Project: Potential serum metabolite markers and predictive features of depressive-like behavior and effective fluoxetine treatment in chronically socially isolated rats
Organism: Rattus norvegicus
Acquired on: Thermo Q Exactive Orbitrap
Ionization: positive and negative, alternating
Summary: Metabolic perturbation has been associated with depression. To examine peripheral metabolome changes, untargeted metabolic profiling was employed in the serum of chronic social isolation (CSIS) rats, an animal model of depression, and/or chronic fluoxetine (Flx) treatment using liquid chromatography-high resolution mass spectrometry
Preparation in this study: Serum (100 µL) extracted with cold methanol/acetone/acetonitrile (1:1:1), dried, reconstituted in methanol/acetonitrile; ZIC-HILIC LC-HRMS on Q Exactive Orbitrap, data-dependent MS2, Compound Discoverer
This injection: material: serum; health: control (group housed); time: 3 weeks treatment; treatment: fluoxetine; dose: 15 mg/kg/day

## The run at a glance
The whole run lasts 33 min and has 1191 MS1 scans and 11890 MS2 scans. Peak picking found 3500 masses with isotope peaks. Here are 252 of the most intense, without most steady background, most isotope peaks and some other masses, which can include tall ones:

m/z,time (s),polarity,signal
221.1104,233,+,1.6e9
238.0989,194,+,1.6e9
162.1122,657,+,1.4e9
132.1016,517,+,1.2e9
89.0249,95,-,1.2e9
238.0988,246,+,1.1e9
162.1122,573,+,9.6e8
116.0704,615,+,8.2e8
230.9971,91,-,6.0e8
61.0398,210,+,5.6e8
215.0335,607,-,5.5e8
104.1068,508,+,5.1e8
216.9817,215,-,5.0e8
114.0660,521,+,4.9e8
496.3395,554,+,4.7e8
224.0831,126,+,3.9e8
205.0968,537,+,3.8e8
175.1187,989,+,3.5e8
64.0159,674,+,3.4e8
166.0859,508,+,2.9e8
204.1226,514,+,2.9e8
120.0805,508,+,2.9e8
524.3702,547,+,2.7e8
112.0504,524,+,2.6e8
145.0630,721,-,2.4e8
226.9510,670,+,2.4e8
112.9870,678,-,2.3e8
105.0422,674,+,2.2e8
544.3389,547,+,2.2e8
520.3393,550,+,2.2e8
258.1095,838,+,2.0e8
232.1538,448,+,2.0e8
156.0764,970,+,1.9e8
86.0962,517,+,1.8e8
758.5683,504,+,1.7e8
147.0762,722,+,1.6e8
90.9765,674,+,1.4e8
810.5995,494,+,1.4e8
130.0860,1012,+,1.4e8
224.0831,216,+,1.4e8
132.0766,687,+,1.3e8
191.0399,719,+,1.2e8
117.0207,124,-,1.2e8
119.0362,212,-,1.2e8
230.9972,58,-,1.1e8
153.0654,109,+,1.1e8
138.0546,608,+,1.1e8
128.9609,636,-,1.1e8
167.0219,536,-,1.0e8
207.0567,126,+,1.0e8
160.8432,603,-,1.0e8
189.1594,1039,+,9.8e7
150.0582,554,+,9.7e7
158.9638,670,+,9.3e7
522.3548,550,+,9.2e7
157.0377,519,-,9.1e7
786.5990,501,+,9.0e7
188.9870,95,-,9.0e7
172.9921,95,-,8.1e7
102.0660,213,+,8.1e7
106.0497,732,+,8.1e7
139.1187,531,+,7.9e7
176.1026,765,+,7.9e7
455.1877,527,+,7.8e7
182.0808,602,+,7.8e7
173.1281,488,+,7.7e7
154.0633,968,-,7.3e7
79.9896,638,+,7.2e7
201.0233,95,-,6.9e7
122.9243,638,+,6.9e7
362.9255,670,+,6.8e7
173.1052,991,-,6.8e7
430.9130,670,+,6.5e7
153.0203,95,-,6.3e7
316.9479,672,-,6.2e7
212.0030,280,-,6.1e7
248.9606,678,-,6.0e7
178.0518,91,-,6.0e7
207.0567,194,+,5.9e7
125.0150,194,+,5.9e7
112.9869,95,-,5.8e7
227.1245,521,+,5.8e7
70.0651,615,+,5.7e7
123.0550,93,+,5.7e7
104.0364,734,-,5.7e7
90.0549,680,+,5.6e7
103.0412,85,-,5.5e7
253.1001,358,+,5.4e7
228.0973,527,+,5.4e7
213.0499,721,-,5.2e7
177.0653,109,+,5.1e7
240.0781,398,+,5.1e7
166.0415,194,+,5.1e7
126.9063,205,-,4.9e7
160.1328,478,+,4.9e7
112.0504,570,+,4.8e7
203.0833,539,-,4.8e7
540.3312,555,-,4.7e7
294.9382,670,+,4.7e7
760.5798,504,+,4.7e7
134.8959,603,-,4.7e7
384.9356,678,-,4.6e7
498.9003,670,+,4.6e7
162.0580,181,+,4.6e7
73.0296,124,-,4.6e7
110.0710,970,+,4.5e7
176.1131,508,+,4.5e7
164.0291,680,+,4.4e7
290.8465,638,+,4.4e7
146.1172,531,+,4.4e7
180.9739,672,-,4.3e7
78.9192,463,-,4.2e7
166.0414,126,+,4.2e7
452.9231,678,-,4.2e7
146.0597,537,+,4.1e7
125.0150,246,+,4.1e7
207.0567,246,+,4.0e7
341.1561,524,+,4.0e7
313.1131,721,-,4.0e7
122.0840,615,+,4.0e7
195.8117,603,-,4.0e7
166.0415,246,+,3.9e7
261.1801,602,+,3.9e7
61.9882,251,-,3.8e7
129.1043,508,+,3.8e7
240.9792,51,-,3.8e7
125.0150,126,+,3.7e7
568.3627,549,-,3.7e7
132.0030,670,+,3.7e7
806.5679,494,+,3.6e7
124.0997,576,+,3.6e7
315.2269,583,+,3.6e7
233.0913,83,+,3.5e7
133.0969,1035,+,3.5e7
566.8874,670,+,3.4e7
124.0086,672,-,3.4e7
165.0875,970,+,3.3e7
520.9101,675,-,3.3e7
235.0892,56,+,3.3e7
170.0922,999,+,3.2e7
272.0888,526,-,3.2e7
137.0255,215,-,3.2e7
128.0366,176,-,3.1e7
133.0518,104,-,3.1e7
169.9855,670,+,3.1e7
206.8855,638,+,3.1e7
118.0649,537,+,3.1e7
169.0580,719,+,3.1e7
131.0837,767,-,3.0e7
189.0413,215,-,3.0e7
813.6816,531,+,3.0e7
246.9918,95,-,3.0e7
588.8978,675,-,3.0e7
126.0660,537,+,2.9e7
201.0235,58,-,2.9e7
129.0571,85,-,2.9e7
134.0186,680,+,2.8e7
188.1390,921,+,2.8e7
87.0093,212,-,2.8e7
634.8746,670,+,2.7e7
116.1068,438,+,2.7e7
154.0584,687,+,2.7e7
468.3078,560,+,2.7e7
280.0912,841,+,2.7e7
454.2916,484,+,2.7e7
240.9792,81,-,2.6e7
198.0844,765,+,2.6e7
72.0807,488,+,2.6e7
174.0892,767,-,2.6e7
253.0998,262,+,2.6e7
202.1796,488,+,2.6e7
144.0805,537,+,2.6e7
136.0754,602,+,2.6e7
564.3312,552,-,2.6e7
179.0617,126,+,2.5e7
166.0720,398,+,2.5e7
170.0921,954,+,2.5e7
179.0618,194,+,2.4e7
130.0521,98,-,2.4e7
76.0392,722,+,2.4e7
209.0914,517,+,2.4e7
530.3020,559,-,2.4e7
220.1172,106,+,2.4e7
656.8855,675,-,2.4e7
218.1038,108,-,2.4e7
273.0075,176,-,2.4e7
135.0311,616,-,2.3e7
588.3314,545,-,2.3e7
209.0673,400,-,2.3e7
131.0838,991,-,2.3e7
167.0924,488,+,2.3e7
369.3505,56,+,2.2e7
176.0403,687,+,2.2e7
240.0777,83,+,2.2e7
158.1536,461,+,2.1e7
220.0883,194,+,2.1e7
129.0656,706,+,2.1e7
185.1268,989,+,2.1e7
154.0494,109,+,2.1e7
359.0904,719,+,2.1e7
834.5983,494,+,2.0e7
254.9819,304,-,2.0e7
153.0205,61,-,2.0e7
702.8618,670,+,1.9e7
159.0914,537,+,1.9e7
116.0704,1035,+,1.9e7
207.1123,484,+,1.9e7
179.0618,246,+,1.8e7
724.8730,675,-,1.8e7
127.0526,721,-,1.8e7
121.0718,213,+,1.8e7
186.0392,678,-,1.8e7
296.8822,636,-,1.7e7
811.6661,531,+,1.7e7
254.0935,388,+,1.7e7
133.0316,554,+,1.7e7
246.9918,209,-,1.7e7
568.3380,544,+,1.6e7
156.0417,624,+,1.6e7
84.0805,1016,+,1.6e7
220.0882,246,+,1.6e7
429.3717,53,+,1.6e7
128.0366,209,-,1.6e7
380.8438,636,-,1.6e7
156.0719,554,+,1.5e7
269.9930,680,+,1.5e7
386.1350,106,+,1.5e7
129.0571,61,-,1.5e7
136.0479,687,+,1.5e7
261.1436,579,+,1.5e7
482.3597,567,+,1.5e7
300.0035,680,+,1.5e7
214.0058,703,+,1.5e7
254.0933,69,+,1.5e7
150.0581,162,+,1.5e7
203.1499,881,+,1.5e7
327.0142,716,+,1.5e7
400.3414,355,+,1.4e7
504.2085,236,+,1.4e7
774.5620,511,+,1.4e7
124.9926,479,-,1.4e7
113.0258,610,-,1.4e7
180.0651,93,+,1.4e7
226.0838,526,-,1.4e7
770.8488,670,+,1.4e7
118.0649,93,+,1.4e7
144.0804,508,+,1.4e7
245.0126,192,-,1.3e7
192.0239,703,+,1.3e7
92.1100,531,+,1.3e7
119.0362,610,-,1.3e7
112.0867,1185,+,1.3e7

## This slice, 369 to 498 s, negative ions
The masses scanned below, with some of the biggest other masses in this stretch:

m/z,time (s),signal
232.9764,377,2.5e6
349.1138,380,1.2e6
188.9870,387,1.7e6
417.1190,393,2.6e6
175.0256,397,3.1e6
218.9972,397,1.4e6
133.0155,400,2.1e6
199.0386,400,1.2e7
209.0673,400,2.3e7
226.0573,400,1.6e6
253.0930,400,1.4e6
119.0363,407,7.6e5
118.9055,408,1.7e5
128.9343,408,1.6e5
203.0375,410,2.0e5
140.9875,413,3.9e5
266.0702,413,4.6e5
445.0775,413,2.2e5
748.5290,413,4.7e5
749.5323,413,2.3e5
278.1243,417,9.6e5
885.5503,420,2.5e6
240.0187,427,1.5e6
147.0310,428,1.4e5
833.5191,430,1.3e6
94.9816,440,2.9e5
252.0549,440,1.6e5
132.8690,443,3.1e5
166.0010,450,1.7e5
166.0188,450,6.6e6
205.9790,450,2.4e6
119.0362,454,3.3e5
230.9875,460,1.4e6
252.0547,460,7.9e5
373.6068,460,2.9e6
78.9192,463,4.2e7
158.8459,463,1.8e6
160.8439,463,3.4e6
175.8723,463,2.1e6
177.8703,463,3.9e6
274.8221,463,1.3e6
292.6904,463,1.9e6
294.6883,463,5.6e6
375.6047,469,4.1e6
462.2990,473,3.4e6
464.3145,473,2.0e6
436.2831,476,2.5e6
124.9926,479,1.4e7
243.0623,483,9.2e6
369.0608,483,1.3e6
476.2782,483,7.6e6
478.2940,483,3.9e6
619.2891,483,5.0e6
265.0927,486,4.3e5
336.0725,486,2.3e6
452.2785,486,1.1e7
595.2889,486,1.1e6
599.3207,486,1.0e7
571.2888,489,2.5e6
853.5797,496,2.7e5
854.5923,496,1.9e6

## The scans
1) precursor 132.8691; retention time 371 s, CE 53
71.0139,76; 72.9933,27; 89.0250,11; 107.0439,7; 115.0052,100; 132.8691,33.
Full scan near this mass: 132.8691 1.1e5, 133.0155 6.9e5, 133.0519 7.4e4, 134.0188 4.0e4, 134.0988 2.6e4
No annotation. The spectrum may be mixed.

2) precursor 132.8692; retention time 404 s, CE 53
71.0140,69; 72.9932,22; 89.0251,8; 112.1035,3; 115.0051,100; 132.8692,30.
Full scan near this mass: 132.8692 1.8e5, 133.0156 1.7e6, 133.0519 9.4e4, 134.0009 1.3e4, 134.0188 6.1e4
Not annotated. The spectrum may be mixed.

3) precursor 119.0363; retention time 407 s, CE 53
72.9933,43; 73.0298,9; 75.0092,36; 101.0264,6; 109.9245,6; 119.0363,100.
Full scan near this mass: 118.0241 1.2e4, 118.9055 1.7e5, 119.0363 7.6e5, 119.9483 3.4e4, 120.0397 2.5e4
Neutral losses: H2O to 101.0264.

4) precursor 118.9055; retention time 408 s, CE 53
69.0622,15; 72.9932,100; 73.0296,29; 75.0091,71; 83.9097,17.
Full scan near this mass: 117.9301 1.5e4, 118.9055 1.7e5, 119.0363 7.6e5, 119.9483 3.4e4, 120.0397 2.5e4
Unknown. The spectrum may be mixed.

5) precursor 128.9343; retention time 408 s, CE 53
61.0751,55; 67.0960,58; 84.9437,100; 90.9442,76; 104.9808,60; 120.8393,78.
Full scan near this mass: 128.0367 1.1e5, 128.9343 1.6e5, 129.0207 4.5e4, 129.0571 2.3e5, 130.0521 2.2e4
Reads as inorganic or metal-containing ion. The spectrum may be mixed.

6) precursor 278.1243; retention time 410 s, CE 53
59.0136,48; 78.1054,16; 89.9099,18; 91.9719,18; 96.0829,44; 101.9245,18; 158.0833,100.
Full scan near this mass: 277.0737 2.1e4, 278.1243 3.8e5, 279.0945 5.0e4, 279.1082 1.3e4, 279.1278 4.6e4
Ion formula probably C11H20NO7-. A better scan would help confirm this.
Annotated peaks:
- 59.0136 C2H3O2-
- 96.0829 C6H10N- (loss of C5H10O7)
- 158.0833 C7H12NO3- (loss of C4H8O4)

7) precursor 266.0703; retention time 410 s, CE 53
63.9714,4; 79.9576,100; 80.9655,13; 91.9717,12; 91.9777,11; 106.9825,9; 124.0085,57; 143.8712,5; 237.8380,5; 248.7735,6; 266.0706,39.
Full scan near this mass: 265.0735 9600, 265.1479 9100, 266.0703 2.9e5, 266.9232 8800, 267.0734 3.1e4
Probably not a sample metabolite as such: calcium adduct ion, CaC11H16NO4-.

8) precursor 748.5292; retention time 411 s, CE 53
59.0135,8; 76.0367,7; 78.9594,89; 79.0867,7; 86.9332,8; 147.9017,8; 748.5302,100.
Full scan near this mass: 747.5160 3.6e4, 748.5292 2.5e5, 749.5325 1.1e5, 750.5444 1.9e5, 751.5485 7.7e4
Ranked ion formulas (unconfirmed): C43H75NO7P-, score 0.25.

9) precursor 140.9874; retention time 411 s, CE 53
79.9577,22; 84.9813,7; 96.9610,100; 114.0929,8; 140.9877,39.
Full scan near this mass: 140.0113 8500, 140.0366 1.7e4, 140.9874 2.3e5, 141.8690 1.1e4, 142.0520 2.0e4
Ion formula probably C2H7O3P2-.

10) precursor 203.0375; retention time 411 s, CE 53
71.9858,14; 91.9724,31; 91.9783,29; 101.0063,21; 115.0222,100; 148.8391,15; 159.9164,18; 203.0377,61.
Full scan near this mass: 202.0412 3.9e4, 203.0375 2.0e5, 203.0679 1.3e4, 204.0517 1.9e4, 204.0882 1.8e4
Ranked ion formulas (unconfirmed): C8H11O4S-, score 0.56. The first would be C8H12O4S as [M-H]-. If C8H11O4S-: assigned product ions: 115.0222 C5H7OS-, 101.0063 C4H5OS-.

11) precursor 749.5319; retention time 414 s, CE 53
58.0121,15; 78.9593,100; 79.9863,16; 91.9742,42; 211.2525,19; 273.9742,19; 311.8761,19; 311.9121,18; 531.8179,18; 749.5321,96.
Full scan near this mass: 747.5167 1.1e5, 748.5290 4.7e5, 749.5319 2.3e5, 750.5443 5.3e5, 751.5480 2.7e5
Ion formula probably C40H78O10P-.

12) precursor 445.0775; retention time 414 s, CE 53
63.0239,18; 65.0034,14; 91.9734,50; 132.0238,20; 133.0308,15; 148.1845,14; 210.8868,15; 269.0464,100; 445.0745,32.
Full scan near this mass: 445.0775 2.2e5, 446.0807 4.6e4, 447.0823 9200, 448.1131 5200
Ion C21H17O11-, likely [M-H]- of C21H18O11; structure open.
Possible structures for C21H18O11 [M-H]- (probability):
- O=C(O)C1OC(Oc2cc(O)c3c(=O)c(-c4ccc(O)cc4)coc3c2)C(O)C(O)C1O 7%
- apigenin-7-O-glucuronide, O=C(O)C1OC(Oc2cc(O)c3c(=O)cc(-c4ccc(O)cc4)oc3c2)C(O)C(O)C1O 4%
- other 89%
Annotated peaks:
- 63.0239 C5H3-
- 65.0034 C4HO-
- 133.0308 C8H5O2-
- 269.0464 C15H9O5- (loss of C6H8O6)
- 445.0745 C21H17O11- precursor

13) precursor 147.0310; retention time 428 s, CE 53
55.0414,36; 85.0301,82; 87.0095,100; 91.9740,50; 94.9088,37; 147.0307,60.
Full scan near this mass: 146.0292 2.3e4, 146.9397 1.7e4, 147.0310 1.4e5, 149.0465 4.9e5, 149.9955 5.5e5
Ion formula probably C6H3N4O-. A better scan would help confirm this. Some main peaks are unassigned, so the spectrum may be mixed.

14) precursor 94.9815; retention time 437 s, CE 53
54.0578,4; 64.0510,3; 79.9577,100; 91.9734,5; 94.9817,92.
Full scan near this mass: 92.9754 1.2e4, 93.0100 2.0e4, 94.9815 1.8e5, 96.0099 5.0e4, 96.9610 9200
Reads as inorganic or metal-containing ion.

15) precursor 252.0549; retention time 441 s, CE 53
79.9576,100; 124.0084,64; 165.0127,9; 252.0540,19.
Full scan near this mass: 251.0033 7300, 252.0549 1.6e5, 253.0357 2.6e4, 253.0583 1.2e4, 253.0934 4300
Ion formula probably C8H14NO6S-.
Possible structures for C8H15NO6S [M-H]- (probability):
- O=C(O)CCCCC(=O)NCCS(=O)(=O)O (in silico) 11%
- other 89%
Annotated peaks:
- 124.0084 C2H6NO3S- (loss of C6H8O3)
- 252.0540 C8H14NO6S- precursor

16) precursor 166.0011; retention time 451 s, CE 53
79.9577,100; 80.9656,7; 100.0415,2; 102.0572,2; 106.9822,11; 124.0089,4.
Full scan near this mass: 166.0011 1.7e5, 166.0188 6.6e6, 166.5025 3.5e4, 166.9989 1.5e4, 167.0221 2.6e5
Reads as inorganic or metal-containing ion. The spectrum may be mixed.

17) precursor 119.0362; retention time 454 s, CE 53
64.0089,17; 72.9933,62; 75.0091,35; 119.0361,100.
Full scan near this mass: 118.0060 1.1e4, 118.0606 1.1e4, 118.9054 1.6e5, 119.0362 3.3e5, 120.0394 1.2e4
Ion formula probably C5H3N4-. Some main peaks are unassigned, so the spectrum may be mixed.

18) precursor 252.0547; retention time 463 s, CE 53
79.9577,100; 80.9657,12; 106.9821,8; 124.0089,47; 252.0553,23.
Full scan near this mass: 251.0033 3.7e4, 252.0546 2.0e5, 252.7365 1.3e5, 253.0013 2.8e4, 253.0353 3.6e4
Ion formula probably C8H14NO6S-.
Possible structures for C8H15NO6S [M-H]- (probability):
- O=C(O)CCCCC(=O)NCCS(=O)(=O)O (in silico) 11%
- other 89%
Annotated peaks:
- 80.9657 HO3S- (loss of C8H13NO3)
- 106.9821 C2H3O3S- (loss of C6H11NO3)
- 252.0553 C8H14NO6S- precursor

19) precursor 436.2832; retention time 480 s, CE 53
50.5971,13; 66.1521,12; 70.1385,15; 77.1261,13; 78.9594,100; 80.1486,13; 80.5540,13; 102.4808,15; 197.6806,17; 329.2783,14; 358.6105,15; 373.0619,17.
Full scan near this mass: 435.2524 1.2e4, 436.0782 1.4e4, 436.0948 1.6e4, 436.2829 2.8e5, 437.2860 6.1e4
Composition C21H43NO6P-; not identified further. A better scan would help confirm this. Some main peaks are unassigned, so the spectrum may be mixed.

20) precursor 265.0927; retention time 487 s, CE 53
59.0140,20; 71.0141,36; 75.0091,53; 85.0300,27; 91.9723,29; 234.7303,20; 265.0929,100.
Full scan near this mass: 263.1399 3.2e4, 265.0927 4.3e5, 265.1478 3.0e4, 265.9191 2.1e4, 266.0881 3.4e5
Ion C10H17O8-, likely [M-H]- of C10H18O8; structure open.
Possible structures for C10H18O8 [M-H]- (probability):
- COCC1OC(OC)C(O)C(OCC(=O)O)C1O 13%
- COC1OC(COCC(=O)O)C(OC)C(O)C1O 6%
- COCC1OC(OC)C(OCC(=O)O)C(O)C1O 6%
- COCC1OC(OC)C(O)C(O)C1OCC(=O)O 5%
- other 70%
Annotated peaks:
- 59.0140 C2H3O2-
- 71.0141 C3H3O2- (loss of C7H14O6)
- 75.0091 C2H3O3- (loss of C8H14O5)
- 85.0300 C4H5O2- (loss of C6H12O6)
- 265.0929 C10H17O8- precursor

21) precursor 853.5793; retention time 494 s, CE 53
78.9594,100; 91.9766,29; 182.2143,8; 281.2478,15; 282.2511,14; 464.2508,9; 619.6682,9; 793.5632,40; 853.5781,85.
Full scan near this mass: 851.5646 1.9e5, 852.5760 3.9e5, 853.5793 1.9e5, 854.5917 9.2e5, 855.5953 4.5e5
Probably PC 38:5, C46H82NO8P, as [M+HCOO]-. What was isolated is the M+1 isotope of that ion.

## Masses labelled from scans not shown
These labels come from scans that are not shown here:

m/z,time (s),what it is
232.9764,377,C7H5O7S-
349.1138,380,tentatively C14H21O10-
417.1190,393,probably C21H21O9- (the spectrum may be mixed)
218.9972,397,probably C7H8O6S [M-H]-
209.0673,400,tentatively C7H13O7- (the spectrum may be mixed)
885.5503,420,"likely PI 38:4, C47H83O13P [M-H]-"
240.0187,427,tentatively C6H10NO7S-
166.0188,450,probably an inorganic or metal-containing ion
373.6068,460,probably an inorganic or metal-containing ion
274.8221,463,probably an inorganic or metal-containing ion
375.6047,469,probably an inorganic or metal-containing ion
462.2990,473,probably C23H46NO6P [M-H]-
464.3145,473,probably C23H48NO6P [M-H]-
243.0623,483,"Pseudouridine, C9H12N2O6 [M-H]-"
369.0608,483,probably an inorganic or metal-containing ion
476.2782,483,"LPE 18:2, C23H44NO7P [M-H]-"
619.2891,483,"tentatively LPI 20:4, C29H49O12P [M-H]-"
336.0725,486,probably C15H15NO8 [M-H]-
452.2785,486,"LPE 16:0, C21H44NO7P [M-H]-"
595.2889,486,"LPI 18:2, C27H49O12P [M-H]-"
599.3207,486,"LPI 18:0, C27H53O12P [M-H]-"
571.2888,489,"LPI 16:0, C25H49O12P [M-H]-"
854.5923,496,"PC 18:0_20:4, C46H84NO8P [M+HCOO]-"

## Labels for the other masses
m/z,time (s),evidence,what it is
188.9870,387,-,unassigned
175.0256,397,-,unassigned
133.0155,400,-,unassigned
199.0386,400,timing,probably [M+Cl]- of the molecule that gives 209.0673 (tentatively C6H12O5)
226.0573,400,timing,probably [M+NO3]- of the molecule that gives 209.0673 (tentatively C6H12O5)
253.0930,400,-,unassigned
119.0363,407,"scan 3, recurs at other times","unassigned (perhaps background, or a peak's tail)"
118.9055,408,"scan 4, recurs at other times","unassigned (perhaps background, or a peak's tail)"
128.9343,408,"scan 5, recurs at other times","probably an inorganic or metal-containing ion (perhaps background, or a peak's tail)"
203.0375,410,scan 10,unassigned
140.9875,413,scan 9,tentatively C2H7O3P2-
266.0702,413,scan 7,probably a calcium adduct ion
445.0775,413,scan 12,probably C21H18O11 [M-H]-
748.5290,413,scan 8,unassigned
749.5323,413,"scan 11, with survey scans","probably an isotope peak of 748.5290, and not the ion that its scan alone suggests"
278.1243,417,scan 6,tentatively C11H20NO7-
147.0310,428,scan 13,tentatively C6H3N4O- (the spectrum may be mixed)
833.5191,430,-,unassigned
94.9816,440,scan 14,probably an inorganic or metal-containing ion
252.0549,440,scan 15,tentatively C8H14NO6S-
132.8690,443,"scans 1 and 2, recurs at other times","unassigned (perhaps background, or a peak's tail)"
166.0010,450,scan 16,probably an inorganic or metal-containing ion
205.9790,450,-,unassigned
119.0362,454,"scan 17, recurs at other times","tentatively C5H3N4- (the spectrum may be mixed) (perhaps background, or a peak's tail)"
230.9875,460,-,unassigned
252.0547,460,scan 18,tentatively C8H14NO6S-
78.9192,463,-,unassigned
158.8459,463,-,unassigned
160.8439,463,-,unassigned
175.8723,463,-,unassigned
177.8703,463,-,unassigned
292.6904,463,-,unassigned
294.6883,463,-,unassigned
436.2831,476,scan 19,probably C21H43NO6P- (the spectrum may be mixed)
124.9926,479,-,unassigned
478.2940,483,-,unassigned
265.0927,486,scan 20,probably C10H18O8 [M-H]-
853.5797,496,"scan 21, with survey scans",probably an isotope peak of 852.5762

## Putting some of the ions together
- At 400 s, 3 masses probably come from one molecule, C6H12O5: 209.0673 [M+HCOO]-, 199.0386 [M+Cl]- and 226.0573 [M+NO3]-.